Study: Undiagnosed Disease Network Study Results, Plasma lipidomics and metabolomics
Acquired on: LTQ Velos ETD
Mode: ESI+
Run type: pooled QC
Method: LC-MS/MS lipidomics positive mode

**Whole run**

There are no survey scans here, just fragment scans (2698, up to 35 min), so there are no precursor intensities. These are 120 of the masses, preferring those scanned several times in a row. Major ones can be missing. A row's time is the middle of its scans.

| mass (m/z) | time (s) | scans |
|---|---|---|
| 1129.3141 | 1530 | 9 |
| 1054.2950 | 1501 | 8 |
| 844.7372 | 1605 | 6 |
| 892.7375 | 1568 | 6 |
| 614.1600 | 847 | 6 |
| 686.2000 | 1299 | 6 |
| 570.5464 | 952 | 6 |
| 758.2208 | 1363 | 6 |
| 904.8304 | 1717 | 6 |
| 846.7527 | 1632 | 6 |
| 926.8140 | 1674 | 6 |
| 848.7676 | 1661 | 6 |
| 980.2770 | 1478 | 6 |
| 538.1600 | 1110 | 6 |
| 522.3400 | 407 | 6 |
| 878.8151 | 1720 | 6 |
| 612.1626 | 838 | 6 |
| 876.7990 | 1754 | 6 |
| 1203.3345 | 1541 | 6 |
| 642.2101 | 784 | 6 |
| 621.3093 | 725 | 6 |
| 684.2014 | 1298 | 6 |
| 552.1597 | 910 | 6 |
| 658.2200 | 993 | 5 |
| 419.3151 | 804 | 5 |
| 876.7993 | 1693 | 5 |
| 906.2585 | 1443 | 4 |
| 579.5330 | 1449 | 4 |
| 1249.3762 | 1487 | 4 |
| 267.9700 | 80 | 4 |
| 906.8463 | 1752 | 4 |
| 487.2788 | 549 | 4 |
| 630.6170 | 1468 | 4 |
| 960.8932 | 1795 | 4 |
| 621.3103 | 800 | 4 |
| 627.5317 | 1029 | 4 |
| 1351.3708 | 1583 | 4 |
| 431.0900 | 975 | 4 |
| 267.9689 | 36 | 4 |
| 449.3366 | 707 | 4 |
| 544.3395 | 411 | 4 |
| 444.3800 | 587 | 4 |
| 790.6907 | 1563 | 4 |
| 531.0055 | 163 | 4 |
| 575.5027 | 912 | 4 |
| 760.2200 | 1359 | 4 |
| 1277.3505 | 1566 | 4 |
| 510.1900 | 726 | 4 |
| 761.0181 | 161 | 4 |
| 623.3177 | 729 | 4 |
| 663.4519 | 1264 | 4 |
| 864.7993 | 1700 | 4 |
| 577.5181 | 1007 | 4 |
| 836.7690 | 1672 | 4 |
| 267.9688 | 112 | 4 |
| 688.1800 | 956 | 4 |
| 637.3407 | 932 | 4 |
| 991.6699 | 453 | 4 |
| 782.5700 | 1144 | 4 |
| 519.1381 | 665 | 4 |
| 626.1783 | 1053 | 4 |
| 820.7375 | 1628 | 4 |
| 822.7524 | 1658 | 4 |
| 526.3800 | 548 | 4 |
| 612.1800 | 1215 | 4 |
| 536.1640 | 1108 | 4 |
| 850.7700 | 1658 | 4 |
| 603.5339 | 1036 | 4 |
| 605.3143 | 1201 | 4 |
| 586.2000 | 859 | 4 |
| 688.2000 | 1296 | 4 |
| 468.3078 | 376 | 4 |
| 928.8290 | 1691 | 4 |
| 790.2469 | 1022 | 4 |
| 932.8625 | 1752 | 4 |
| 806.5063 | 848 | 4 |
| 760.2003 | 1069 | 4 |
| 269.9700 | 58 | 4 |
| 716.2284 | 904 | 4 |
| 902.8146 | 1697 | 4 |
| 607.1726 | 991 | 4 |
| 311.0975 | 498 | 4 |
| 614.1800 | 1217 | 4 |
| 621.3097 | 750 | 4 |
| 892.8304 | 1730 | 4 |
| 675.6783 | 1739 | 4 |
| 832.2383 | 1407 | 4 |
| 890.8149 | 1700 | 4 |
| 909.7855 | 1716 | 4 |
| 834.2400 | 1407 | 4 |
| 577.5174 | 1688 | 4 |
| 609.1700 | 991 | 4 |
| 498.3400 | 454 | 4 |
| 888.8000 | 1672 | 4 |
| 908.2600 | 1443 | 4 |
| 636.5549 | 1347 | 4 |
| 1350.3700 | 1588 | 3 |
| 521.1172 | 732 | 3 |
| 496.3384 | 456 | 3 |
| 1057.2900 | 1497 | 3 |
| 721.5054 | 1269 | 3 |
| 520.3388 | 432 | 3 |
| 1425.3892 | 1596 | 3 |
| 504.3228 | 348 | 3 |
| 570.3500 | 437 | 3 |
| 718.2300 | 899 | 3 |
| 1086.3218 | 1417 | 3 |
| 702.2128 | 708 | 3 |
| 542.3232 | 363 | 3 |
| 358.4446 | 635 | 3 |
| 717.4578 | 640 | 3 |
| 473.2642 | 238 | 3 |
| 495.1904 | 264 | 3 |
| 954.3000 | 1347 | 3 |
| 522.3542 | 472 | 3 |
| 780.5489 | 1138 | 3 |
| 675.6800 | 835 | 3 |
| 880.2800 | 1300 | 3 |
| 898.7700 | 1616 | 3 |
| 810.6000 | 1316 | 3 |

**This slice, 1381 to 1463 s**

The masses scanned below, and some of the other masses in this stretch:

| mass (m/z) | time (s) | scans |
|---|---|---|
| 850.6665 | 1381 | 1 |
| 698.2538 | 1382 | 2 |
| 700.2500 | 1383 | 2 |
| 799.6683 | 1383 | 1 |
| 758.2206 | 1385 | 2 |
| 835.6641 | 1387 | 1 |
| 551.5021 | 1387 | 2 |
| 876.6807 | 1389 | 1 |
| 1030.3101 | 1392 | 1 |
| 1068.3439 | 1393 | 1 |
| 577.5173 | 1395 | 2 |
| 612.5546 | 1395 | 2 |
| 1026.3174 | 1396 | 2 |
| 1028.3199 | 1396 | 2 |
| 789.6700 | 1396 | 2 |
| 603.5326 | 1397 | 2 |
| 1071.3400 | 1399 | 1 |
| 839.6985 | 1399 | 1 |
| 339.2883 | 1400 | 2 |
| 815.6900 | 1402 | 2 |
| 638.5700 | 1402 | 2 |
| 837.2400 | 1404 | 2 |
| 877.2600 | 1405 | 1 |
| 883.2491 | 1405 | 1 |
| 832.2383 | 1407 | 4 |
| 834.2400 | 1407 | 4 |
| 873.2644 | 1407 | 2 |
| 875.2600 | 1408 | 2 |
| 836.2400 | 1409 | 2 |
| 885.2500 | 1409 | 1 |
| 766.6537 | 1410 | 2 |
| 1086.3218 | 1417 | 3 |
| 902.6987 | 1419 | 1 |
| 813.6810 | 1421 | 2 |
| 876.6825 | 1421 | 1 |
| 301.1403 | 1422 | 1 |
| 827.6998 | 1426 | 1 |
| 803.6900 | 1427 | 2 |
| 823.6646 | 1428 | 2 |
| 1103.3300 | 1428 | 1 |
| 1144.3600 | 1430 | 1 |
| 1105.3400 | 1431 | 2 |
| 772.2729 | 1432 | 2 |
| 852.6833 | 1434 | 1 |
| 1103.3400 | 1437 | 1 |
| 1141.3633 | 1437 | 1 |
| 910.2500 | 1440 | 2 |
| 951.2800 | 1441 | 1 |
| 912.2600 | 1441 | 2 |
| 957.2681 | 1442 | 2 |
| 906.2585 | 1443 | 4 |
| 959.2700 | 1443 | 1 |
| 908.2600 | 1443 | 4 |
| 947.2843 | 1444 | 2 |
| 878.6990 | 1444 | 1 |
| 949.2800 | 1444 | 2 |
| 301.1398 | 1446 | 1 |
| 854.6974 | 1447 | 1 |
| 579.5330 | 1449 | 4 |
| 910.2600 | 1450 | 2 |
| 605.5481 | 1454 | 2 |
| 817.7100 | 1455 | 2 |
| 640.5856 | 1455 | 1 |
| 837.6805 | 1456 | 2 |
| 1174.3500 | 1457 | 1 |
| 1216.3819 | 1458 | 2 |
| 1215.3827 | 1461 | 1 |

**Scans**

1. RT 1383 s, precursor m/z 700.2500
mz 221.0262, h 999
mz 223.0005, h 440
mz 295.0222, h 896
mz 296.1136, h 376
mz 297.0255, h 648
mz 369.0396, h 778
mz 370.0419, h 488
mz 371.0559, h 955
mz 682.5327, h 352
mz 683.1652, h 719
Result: Reads as siloxane background ion. This scan alone may not settle the call. Confidence 0.93.

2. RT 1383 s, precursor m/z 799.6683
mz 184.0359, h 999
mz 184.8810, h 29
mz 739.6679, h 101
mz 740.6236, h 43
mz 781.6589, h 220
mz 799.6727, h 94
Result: Likely formula C46H91N2O6P ([M+H]+, ion C46H92N2O6P+). This scan alone may not settle the call. Confidence 0.72.
Peaks:
184.0359 C4H11NO5P+
781.6589 C46H90N2O5P+ loss of H2O
799.6727 C46H92N2O6P+ precursor

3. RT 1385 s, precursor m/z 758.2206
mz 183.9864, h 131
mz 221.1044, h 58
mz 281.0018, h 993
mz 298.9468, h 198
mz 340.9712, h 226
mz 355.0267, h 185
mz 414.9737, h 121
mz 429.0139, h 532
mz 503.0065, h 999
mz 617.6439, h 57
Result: Reads as siloxane background ion. This scan alone may not settle the call. Confidence 0.93.

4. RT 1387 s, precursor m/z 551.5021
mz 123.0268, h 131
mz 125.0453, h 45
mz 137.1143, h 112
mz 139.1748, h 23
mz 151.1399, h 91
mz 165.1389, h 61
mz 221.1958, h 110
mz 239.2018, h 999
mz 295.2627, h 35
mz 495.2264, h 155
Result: Composition C35H67O4+; not identified further. This scan alone may not settle the call.

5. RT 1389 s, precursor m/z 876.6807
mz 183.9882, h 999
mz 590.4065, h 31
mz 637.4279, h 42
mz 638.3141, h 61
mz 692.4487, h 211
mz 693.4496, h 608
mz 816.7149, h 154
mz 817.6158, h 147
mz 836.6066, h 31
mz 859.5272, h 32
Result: Tentative composition C52H95NO7P+. This scan alone may not settle the call.

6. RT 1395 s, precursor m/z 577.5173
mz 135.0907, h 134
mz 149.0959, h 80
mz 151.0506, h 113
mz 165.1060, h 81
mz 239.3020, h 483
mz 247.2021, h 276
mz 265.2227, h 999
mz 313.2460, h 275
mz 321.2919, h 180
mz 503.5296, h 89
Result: Tentative composition C37H69O4+. This scan alone may not settle the call. Some main peaks are unassigned, so the spectrum may be mixed.

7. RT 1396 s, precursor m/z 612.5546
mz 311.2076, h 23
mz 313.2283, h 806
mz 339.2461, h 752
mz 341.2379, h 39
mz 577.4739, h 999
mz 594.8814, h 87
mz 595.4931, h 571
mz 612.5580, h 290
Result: Tentative composition C37H74NO5+. This scan alone may not settle the call. Some main peaks are unassigned, so the spectrum may be mixed.

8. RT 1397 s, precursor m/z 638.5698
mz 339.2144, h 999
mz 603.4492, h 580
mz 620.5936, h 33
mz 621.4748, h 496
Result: Composition C39H76NO5+; not identified further. This scan alone may not settle the call. Some main peaks are unassigned, so the spectrum may be mixed.

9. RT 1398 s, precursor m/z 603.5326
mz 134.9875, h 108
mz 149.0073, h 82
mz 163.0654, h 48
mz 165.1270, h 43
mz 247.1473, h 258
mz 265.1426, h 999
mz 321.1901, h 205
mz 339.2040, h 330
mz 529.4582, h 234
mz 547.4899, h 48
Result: Composition C39H71O4+; not identified further. This scan alone may not settle the call.

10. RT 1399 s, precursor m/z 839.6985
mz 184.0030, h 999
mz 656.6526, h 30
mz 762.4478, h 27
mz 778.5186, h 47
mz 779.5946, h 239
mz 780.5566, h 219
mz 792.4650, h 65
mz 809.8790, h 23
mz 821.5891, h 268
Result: Composition C49H96N2O6P+; not identified further. This scan alone may not settle the call.

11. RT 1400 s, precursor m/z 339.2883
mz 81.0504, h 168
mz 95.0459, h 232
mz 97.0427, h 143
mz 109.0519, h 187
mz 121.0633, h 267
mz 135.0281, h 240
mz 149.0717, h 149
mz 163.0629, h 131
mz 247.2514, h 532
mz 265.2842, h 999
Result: Composition C21H39O3+; not identified further. This scan alone may not settle the call. Some main peaks are unassigned, so the spectrum may be mixed.

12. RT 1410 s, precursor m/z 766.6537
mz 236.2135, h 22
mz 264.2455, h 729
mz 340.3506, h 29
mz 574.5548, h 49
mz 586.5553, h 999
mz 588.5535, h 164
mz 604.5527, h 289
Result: Likely formula C46H89NO8 ([M+H-H2O]+, ion C46H88NO7+). This scan alone may not settle the call. Confidence 0.89.
Peaks:
574.5548 C38H72NO2+
586.5553 C39H72NO2+
588.5535 C35H74NO5+
604.5527 C35H74NO6+

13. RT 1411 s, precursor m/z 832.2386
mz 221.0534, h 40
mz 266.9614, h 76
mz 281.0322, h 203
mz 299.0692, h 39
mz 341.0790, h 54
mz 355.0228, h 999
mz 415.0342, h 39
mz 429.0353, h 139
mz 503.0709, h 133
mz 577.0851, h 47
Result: Reads as siloxane background ion. This scan alone may not settle the call. Confidence 0.93.

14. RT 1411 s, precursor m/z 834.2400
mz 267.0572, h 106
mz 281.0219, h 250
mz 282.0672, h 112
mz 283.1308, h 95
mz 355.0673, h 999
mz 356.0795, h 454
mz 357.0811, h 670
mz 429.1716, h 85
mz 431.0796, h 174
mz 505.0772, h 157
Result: Reads as siloxane background ion. This scan alone may not settle the call. Confidence 0.93.

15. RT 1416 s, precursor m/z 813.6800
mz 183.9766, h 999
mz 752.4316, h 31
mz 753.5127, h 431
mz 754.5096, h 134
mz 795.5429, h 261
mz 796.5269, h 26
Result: Tentative composition C47H94N2O6P+. This scan alone may not settle the call.

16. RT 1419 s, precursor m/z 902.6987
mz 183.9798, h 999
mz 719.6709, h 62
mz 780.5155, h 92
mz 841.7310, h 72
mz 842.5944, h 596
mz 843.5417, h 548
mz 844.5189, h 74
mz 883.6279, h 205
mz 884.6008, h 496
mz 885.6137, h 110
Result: Tentative composition C54H97NO7P+. This scan alone may not settle the call.

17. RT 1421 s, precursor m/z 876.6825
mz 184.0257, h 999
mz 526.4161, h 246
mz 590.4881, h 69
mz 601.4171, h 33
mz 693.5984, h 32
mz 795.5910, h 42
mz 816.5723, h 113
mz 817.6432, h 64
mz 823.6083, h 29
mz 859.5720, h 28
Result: Tentative composition C52H95NO7P+. This scan alone may not settle the call.

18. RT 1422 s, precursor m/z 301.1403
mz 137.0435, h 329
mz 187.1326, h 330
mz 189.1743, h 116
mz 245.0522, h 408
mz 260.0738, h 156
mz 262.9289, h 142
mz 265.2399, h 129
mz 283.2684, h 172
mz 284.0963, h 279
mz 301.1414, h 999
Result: Composition C16H22NaO4+; not identified further. Another ion of the same compound would help confirm this.

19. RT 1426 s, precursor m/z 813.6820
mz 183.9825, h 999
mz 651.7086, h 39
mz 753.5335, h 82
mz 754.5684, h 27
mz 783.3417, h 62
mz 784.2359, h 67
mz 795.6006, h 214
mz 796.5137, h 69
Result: Tentative composition C47H94N2O6P+. This scan alone may not settle the call. Some main peaks are unassigned, so the spectrum may be mixed.

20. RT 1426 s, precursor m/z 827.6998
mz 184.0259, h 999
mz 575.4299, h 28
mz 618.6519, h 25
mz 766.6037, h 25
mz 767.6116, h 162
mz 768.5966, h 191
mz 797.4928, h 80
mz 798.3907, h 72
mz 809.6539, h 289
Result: Tentative composition C48H96N2O6P+. This scan alone may not settle the call.

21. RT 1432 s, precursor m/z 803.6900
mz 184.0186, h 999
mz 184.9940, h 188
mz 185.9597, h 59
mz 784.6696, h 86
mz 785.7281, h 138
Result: Tentative composition C46H94N2O6P+. The selected precursor is its M+2 isotope peak.

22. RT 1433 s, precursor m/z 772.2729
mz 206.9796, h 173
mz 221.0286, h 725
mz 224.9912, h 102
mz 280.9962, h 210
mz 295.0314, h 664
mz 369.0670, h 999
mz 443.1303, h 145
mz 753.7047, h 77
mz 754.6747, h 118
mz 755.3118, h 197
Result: Reads as siloxane background ion. This scan alone may not settle the call. Confidence 0.93.

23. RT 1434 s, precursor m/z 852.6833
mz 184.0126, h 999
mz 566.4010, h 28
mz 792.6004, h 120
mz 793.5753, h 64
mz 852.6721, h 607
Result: Tentative composition C50H95NO7P+. This scan alone may not settle the call. Confidence 0.79.
Peaks:
792.6004 C47H85O7P+•

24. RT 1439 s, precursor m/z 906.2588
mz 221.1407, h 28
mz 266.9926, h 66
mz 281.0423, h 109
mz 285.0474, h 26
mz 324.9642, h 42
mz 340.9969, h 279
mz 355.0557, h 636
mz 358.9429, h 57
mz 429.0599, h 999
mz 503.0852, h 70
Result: Reads as siloxane background ion. This scan alone may not settle the call. Confidence 0.93.

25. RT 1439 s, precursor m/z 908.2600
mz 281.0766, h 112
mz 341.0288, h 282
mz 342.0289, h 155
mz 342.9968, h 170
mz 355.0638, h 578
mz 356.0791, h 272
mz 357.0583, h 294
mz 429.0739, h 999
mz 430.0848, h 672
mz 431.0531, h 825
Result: Reads as siloxane background ion. This scan alone may not settle the call. Confidence 0.93.

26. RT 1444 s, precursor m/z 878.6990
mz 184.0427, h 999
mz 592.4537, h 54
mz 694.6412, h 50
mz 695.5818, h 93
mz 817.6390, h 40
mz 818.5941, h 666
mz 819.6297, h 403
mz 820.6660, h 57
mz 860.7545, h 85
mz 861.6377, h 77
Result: Tentative composition C52H97NO7P+. This scan alone may not settle the call.

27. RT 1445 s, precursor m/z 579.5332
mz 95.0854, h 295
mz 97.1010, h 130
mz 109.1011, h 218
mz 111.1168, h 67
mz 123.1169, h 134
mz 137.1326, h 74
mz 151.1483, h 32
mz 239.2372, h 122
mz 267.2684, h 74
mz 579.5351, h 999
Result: Tentative composition C37H71O4+.
Peaks:
95.0854 C7H11+
97.1010 C7H13+
109.1011 C8H13+
111.1168 C8H15+
123.1169 C9H15+
137.1326 C10H17+
151.1483 C11H19+
239.2372 C16H31O+
267.2684 C18H35O+
579.5351 C37H71O4+ precursor

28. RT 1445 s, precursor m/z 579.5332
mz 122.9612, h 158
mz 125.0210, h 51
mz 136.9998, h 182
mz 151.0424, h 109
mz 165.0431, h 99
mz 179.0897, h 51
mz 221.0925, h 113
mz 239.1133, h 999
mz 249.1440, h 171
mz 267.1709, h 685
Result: Composition C37H71O4+; not identified further. This scan alone may not settle the call. Some main peaks are unassigned, so the spectrum may be mixed.

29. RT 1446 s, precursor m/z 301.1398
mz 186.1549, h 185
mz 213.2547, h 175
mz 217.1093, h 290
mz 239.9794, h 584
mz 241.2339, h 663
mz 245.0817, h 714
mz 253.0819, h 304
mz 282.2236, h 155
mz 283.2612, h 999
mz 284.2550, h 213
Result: Tentative composition C16H22NaO4+. Another ion of the same compound would help confirm this.

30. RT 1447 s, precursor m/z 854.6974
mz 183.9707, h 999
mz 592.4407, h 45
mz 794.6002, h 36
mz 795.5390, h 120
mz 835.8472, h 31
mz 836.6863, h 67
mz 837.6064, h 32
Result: Tentative composition C50H97NO7P+. This scan alone may not settle the call. Some main peaks are unassigned, so the spectrum may be mixed.

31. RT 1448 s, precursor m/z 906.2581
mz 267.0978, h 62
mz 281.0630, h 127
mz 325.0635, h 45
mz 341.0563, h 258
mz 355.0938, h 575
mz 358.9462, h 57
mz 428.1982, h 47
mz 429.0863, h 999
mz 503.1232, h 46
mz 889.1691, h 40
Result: Reads as siloxane background ion. Confidence 0.95.

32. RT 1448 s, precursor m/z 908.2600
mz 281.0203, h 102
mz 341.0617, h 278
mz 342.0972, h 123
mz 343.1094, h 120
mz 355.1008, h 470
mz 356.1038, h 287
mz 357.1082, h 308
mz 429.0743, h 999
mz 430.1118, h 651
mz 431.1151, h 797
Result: Reads as siloxane background ion. This scan alone may not settle the call. Confidence 0.93.

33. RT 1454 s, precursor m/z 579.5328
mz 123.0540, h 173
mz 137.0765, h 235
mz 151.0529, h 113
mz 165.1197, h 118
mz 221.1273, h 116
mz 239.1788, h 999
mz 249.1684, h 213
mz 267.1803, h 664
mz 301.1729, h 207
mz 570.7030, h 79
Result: Composition C37H71O4+; not identified further. This scan alone may not settle the call.

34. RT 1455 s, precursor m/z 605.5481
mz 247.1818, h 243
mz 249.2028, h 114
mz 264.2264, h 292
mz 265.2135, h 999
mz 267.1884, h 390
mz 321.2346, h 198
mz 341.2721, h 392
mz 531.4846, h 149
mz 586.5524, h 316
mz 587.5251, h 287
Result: Composition C39H73O4+; not identified further. This scan alone may not settle the call. Some main peaks are unassigned, so the spectrum may be mixed.

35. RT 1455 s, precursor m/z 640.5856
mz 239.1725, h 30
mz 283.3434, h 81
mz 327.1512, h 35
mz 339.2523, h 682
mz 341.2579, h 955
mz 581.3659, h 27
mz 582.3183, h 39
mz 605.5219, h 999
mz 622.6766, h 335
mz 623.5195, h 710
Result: Tentative composition C39H78NO5+.

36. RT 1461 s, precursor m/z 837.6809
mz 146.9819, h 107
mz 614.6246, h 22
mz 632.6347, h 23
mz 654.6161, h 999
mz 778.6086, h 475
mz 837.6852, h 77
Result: Probably SM 42:1;O2, C47H95N2O6P, as [M+Na]+. Confidence 0.83.
Peaks:
146.9819 C2H5NaO4P+
778.6086 C44H86NNaO6P+ loss of C3H9N
837.6852 C47H95N2NaO6P+ precursor

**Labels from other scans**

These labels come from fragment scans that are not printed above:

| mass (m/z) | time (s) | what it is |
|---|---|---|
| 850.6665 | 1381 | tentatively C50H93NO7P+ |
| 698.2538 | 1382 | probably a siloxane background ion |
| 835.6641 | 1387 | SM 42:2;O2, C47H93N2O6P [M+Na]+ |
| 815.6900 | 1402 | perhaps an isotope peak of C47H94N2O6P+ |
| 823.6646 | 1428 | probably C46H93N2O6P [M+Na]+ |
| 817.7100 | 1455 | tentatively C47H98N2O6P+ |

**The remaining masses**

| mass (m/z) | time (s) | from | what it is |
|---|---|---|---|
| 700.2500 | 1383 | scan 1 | probably a siloxane background ion |
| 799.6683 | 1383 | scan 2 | probably C46H91N2O6P [M+H]+ |
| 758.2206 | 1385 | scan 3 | probably a siloxane background ion |
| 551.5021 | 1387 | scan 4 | probably C35H67O4+ |
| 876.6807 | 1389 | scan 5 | tentatively C52H95NO7P+ |
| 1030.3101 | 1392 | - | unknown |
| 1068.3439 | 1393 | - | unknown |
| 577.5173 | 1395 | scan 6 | tentatively C37H69O4+ (the spectrum may be mixed) |
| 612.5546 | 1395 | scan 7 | tentatively C37H74NO5+ (the spectrum may be mixed) |
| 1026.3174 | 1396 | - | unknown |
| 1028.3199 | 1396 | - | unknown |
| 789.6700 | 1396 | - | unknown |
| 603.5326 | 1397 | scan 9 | probably C39H71O4+ |
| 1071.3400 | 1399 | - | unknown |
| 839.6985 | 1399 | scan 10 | probably C49H96N2O6P+ |
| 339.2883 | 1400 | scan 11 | probably C21H39O3+ (the spectrum may be mixed) |
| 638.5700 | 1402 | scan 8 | probably C39H76NO5+ (the spectrum may be mixed) |
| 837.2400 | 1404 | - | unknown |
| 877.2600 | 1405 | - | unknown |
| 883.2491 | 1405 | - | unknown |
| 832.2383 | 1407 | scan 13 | probably a siloxane background ion |
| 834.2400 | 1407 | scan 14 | probably a siloxane background ion |
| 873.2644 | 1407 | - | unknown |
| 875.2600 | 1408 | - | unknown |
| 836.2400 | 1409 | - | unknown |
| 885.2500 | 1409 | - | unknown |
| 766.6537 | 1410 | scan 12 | probably C46H89NO8 [M+H-H2O]+ |
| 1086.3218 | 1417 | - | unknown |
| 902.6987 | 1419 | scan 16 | tentatively C54H97NO7P+ |
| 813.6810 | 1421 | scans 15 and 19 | tentatively C47H94N2O6P+ |
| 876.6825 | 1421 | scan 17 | tentatively C52H95NO7P+ |
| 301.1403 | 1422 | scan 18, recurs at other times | probably C16H22NaO4+ (perhaps background, or a peak's tail) |
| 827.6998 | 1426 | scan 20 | tentatively C48H96N2O6P+ |
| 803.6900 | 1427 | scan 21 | perhaps an isotope peak of C46H94N2O6P+ |
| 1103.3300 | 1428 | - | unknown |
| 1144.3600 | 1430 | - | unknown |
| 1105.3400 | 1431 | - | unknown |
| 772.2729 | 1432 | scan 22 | probably a siloxane background ion |
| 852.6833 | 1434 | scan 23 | tentatively C50H95NO7P+ |
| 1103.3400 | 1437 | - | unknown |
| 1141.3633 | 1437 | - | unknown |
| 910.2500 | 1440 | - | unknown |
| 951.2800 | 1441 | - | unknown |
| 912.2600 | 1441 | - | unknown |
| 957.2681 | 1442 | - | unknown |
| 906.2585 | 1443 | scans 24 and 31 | probably a siloxane background ion |
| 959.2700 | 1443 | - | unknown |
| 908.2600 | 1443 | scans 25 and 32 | probably a siloxane background ion |
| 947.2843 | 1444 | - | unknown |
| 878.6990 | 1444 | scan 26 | tentatively C52H97NO7P+ |
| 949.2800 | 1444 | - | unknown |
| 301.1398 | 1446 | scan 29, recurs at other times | tentatively C16H22NaO4+ (perhaps background, or a peak's tail) |
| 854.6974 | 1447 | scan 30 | tentatively C50H97NO7P+ (the spectrum may be mixed) |
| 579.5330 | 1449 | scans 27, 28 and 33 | tentatively C37H71O4+ |
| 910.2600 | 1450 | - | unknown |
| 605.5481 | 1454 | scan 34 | probably C39H73O4+ (the spectrum may be mixed) |
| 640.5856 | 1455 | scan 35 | tentatively C39H78NO5+ |
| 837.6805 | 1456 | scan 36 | likely SM 42:1;O2, C47H95N2O6P [M+Na]+ |
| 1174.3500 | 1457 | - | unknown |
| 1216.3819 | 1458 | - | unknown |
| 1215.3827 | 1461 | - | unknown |